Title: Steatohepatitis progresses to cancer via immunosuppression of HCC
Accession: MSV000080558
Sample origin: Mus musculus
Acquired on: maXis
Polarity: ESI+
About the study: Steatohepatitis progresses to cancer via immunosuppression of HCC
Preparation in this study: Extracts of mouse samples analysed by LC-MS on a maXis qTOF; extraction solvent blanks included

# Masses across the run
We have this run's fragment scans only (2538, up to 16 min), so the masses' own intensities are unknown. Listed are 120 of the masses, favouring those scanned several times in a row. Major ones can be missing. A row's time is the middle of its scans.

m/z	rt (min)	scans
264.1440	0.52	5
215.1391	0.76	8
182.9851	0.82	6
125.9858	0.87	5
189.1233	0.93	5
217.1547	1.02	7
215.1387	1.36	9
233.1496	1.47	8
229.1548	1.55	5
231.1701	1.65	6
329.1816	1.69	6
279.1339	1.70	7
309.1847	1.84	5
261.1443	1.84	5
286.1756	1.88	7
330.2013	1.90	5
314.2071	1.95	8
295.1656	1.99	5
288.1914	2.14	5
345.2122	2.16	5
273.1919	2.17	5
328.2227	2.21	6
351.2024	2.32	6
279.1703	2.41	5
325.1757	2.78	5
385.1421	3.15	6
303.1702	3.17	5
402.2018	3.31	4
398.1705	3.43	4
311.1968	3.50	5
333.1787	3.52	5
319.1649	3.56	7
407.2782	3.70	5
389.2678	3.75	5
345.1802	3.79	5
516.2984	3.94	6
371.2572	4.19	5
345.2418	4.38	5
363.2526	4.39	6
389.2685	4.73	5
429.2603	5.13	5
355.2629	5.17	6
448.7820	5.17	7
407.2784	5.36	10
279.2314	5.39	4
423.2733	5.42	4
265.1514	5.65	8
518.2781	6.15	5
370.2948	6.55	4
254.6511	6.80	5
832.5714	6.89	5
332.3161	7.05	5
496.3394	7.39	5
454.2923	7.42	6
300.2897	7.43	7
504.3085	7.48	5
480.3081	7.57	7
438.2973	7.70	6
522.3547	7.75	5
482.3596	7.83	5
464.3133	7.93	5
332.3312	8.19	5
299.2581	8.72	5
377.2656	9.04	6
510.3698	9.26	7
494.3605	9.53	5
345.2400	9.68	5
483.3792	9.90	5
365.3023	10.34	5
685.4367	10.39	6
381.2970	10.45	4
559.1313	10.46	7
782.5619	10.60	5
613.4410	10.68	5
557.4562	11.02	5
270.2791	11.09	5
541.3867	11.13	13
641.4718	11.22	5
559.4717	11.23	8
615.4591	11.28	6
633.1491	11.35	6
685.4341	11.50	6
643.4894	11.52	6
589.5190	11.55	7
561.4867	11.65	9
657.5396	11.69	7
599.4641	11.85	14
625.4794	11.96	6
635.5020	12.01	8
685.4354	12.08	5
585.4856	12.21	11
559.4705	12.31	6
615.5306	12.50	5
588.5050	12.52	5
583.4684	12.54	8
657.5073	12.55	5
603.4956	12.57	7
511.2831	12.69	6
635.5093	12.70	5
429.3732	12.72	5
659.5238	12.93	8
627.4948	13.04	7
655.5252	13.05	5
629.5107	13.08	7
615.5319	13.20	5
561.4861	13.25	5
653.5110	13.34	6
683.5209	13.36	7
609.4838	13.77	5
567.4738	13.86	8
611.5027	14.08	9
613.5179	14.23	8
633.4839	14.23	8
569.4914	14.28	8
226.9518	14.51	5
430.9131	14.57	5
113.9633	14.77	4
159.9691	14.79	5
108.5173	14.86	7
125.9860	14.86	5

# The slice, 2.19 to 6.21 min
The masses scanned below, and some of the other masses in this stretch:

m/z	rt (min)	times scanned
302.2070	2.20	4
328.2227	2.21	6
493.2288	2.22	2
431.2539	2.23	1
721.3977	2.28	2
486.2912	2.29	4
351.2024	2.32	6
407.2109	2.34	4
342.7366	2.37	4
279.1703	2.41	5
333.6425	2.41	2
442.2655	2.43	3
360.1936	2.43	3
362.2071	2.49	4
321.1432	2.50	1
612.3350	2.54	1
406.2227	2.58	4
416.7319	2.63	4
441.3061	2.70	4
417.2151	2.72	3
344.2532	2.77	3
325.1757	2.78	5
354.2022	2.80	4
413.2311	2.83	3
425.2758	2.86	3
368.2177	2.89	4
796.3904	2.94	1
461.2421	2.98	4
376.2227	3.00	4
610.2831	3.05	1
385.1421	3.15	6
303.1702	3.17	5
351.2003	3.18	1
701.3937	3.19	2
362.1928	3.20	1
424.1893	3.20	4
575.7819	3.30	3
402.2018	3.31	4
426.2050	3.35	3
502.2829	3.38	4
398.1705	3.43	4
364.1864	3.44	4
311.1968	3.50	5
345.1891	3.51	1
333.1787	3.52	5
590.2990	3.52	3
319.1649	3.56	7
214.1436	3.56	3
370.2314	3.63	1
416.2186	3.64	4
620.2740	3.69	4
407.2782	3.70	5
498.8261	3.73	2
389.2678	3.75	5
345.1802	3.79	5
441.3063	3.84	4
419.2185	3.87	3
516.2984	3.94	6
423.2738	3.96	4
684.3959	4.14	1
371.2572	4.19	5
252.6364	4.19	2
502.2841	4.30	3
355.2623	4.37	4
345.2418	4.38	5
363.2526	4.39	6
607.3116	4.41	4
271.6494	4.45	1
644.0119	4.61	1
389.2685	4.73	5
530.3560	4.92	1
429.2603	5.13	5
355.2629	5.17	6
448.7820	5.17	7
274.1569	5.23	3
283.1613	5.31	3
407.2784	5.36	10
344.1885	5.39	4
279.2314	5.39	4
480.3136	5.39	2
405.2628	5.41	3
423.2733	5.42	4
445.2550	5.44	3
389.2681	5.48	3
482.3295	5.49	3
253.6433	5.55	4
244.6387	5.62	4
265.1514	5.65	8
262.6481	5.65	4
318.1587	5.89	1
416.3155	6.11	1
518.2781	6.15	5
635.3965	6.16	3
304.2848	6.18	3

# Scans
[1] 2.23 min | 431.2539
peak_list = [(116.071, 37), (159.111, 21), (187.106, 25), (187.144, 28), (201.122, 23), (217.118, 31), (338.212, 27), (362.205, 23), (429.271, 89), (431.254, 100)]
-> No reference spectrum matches. Formula: undetermined.

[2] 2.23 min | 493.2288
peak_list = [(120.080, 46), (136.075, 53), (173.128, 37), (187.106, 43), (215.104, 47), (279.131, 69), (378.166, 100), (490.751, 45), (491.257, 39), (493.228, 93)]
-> Best ion formula, uncertain: C23H33N4O8+.
Peaks: 493.228: C23H33N4O8+ (precursor); 215.104: C12H13N3O+•; 187.106: C8H15N2O3+; 173.128: C8H17N2O2+; 136.075: C8H10NO+; 120.080: C8H10N+
Ranked candidates for C23H32N4O8 [M+H]+: CC(C)C(NC(=O)C(N)CC(=O)O)C(=O)NC(Cc1ccc(O)cc1)C(=O)N1CCCC1C(=O)O (in silico) (11%); other (89%)

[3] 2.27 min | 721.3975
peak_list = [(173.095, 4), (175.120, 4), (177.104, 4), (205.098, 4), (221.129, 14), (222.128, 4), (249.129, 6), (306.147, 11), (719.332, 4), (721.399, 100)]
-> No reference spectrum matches. Formula: undetermined. Small ions: 173.095 C12H13O+.

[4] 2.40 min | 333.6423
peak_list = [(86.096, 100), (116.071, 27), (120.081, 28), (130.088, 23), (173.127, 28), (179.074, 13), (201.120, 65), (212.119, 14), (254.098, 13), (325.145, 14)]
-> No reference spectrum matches. Formula: undetermined. Small ions: 120.081 C8H10N+, 86.096 C5H12N+.

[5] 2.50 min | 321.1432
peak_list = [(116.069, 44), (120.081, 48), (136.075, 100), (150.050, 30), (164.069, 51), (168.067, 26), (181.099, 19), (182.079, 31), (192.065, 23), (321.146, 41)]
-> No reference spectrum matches. Formula: undetermined. Small ions: 136.075 C8H10NO+, 120.081 C8H10N+.

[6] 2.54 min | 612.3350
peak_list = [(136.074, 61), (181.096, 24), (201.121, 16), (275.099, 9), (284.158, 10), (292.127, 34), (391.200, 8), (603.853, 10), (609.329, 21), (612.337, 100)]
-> Ion formula C30H47N5NaO7+; adduct and structure open. This ion alone may not settle the call.
Peaks: 612.337: C30H47N5NaO7+ (precursor); 292.127: C12H19N3NaO4+; 284.158: C11H23N3NaO4+; 201.121: C7H18N2NaO3+; 181.096: C9H13N2O2+

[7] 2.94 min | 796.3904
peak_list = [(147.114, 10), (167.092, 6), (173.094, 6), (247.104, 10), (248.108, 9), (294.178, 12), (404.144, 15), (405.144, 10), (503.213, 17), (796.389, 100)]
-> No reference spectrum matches. Formula: undetermined. Small ions: 167.092 C7H11N4O+.

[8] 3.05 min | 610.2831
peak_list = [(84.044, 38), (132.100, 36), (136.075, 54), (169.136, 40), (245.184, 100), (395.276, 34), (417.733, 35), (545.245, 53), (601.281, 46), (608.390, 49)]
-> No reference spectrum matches. Formula: undetermined. Small ions: 136.075 C8H10NO+, 84.044 C4H6NO+.

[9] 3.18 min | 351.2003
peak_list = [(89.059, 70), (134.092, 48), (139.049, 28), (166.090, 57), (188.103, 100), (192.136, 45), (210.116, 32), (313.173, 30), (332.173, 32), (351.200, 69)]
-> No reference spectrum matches. Formula: undetermined. Small ions: 89.059 C4H9O2+.

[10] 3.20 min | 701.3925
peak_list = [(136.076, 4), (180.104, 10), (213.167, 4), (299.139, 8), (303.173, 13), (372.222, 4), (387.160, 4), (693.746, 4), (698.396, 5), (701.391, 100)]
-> Best ion formula, uncertain: C30H62NaO16+. This ion alone may not settle the call.

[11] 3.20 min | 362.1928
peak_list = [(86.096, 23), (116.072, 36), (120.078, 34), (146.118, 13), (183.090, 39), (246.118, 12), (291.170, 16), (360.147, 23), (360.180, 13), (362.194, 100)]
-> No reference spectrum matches. Formula: undetermined. Small ions: 86.096 C5H12N+.

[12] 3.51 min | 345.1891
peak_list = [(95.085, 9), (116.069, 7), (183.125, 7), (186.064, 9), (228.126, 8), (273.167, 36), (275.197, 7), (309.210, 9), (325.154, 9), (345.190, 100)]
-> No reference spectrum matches. Formula: undetermined. Small ions: 95.085 C7H11+.

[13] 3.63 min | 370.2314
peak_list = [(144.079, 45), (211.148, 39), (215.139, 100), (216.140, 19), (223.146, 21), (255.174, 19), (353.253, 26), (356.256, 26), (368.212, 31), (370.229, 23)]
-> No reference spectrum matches. Formula: undetermined.

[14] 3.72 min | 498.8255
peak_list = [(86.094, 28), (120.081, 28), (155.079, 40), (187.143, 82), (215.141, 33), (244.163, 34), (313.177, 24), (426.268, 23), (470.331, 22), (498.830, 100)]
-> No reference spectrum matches. Formula: undetermined. Small ions: 120.081 C8H10N+.

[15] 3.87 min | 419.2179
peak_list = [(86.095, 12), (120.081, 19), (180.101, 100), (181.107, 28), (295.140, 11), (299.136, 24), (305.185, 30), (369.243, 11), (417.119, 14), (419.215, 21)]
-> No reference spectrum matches. Formula candidates: C22H31N2O6+ 0.28.

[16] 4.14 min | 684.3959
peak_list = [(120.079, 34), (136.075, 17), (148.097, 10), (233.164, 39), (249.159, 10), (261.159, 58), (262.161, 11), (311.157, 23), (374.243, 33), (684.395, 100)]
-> Ion C36H54N5O8+, likely [M+H]+ of C36H53N5O8; structure open. Class: Carboxylic acids and derivatives.
Peaks: 684.395: C36H54N5O8+ (precursor); 374.243: C21H32N3O3+; 261.159: C15H21N2O2+; 249.159: C14H21N2O2+; 233.164: C14H21N2O+; 136.075: C8H10NO+

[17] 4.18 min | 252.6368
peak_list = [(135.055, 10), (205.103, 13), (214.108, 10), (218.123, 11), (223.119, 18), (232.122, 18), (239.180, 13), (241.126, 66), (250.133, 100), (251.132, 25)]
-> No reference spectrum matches. Formula: undetermined.

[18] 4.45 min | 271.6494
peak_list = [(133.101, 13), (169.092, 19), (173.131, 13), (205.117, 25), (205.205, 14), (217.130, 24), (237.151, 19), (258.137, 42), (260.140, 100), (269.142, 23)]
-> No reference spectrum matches. Formula: undetermined.

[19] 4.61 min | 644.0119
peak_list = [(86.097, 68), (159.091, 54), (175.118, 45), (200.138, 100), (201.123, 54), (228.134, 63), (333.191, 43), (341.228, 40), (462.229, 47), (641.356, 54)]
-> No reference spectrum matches. Formula: undetermined. Small ions: 159.091 C10H11N2+, 86.097 C5H12N+.

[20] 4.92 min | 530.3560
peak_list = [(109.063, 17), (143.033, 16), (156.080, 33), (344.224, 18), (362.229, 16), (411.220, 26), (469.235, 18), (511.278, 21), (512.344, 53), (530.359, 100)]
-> Best ion formula, uncertain: C30H48N3O5+. This scan alone may not settle the call.

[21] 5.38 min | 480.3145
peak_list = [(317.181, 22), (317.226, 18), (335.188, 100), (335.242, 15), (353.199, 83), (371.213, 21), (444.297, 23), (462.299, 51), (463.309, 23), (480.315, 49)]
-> Best ion formula, uncertain: C27H46NO4S+. This scan alone may not settle the call.

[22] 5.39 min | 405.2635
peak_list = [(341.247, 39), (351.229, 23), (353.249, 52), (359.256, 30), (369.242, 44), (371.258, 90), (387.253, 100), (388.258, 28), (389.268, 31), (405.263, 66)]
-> Ion formula C24H37O5+; adduct and structure open.

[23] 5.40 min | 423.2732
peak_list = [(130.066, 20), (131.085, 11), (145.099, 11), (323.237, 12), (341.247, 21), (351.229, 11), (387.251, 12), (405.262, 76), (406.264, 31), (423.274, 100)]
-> Ion formula C24H39O6+; adduct and structure open. This scan alone may not settle the call.
Peaks: 423.274: C24H39O6+ (precursor); 405.262: C24H37O5+ (loss of H2O); 387.251: C24H35O4+ (loss of 2 H2O); 341.247: C23H33O2+; 131.085: C10H11+

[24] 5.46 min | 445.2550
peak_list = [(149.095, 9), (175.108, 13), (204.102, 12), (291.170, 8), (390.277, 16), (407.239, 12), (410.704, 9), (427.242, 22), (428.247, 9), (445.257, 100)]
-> Best ion formula, uncertain: C24H38NaO6+.

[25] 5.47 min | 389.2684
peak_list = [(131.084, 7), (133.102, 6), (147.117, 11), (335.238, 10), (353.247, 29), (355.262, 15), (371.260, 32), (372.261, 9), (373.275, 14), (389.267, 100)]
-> Ion formula C24H37O4+; adduct and structure open. This scan alone may not settle the call.

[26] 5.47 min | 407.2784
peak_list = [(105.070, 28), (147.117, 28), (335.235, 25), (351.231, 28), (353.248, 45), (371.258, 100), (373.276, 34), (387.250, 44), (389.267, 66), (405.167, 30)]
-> [M+H]+ of C24H38O5; probably 7-Ketodeoxycholic acid, CC(CCC(=O)O)C1CCC2C3C(=O)CC4CC(O)CCC4(C)C3CC(O)C12C or a near isomer.

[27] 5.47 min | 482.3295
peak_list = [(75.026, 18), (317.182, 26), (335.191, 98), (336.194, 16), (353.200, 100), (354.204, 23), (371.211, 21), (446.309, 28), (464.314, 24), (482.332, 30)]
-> [M+H]+ of C27H47NO4S; a weak lead is CSCCNC(=O)CCC(C)C1CCC2C3C(O)CC4CC(O)CCC4(C)C3CC(O)C12C or something close to it. Class: Steroids and steroid derivatives. This scan alone may not settle the call.
Peaks: 482.332: C27H48NO4S+ (precursor); 371.211: C19H33NO4S+•; 353.200: C19H31NO3S+•; 335.191: C19H29NO2S+•; 75.026: C3H7S+
Ranked candidates for C27H47NO4S [M+H]+: CSCCNC(=O)CCC(C)C1CCC2C3C(O)CC4CC(O)CCC4(C)C3CC(O)C12C (37%); CSCCNC(=O)CCC(C)C1CCC2C3C(O)C(O)C4CC(O)CCC4(C)C3CCC12C (11%); other (52%)

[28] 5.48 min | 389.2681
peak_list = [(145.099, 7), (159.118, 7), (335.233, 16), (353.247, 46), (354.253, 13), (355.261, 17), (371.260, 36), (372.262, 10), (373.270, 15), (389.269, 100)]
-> Ion formula C24H37O4+; adduct and structure open. This scan alone may not settle the call.

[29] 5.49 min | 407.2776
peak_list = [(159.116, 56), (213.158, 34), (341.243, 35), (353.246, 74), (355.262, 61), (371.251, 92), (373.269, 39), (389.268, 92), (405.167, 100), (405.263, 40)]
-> Best ion formula, uncertain: C24H39O5+.

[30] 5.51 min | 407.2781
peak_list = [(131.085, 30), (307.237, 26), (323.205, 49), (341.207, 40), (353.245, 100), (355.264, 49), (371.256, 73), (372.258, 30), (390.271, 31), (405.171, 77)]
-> Ion C24H39O5+, likely [M+H]+ of C24H38O5; structure open.

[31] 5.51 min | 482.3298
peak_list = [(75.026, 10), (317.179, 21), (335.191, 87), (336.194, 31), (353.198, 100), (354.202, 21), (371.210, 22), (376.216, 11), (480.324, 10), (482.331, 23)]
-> Ion formula C27H48NO4S+; adduct and structure open. This scan alone may not settle the call. Much of the strong signal is not assigned to this ion.

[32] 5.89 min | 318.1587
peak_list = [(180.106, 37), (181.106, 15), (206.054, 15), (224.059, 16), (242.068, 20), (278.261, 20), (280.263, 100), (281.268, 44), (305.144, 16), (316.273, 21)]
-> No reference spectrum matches. Formula: undetermined.

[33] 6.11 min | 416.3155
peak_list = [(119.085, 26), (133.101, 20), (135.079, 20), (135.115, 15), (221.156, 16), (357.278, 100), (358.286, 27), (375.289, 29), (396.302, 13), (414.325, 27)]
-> Ion formula C26H42NO3+; adduct and structure open.
Peaks: 375.289: C24H39O3+ (loss of C2H3N); 358.286: C24H38O2+•; 357.278: C24H37O2+ (loss of C2H5NO); 135.079: C9H11O+; 133.101: C10H13+; 119.085: C9H11+

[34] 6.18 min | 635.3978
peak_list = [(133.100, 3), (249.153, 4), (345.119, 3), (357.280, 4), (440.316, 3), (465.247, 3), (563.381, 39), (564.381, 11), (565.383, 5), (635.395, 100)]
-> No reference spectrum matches. Formula: undetermined.

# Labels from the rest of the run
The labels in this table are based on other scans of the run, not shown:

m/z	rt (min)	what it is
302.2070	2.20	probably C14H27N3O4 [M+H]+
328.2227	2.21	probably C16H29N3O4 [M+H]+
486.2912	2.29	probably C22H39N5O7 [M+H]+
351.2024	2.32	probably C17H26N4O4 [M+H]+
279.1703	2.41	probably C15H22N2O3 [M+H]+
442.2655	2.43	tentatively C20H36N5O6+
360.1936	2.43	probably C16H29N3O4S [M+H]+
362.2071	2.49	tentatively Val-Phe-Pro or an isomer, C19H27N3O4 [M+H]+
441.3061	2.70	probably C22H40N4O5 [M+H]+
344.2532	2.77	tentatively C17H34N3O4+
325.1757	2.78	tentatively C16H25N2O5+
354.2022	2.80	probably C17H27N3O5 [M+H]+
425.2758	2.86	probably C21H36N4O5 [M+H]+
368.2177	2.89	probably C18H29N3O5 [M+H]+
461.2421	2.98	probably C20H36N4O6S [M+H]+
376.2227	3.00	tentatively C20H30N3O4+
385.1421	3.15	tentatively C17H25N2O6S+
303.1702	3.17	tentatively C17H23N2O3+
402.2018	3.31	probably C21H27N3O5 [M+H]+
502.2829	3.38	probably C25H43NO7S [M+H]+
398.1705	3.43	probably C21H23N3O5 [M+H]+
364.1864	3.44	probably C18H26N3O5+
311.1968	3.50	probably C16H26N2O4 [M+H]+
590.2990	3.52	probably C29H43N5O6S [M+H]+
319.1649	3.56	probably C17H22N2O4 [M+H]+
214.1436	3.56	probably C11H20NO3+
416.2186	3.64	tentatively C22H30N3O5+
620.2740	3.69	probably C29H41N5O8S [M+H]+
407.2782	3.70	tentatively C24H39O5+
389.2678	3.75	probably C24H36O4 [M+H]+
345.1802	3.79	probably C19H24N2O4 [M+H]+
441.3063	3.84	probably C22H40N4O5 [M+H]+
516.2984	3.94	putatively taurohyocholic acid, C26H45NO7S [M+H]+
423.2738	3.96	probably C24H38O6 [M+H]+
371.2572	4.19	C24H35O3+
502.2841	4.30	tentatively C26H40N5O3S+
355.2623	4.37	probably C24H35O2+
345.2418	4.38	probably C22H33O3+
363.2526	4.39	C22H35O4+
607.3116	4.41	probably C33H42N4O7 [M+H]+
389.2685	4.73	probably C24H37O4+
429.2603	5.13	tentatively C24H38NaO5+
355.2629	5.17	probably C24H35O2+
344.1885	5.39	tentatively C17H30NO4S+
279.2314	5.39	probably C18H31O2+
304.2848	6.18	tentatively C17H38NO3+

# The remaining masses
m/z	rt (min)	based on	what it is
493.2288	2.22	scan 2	tentatively C23H33N4O8+
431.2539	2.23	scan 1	not assigned
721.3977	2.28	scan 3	not assigned
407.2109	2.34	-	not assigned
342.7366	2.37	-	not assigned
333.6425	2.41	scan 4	not assigned
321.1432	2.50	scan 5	not assigned
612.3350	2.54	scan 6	probably C30H47N5NaO7+
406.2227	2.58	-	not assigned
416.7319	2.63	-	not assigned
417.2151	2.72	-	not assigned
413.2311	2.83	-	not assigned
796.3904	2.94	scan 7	not assigned
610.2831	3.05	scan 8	not assigned
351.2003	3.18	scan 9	not assigned
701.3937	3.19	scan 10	tentatively C30H62NaO16+
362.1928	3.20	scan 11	not assigned
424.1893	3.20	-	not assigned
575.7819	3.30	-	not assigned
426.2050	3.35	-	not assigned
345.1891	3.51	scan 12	not assigned
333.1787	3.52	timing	probably [M+Na]+ of the molecule that gives 311.1968 (C16H26N2O4)
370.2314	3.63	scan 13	not assigned
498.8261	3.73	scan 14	not assigned
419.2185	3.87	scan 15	not assigned
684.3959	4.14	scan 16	probably C36H53N5O8 [M+H]+
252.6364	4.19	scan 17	not assigned
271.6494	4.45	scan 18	not assigned
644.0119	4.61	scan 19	not assigned
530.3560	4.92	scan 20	tentatively C30H48N3O5+
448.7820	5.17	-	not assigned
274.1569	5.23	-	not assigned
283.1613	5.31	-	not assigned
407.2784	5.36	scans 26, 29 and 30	likely 7-Ketodeoxycholic acid or an isomer, C24H38O5 [M+H]+
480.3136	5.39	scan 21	tentatively C27H46NO4S+
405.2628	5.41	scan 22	probably C24H37O5+
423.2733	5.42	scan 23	probably C24H39O6+
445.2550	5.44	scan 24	tentatively C24H38NaO6+
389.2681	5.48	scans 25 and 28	probably C24H37O4+
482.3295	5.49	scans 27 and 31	tentatively CSCCNC(=O)CCC(C)C1CCC2C3C(O)CC4CC(O)CCC4(C)C3CC(O)C12C or an isomer, C27H47NO4S [M+H]+
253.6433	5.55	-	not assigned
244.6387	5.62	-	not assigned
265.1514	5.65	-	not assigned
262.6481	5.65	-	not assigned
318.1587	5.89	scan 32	not assigned
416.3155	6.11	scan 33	C26H42NO3+
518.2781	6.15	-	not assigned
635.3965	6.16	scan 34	not assigned

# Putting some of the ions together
- At 3.50 min, 2 masses probably come from one molecule, C16H26N2O4: 311.1968 [M+H]+ and 333.1787 [M+Na]+.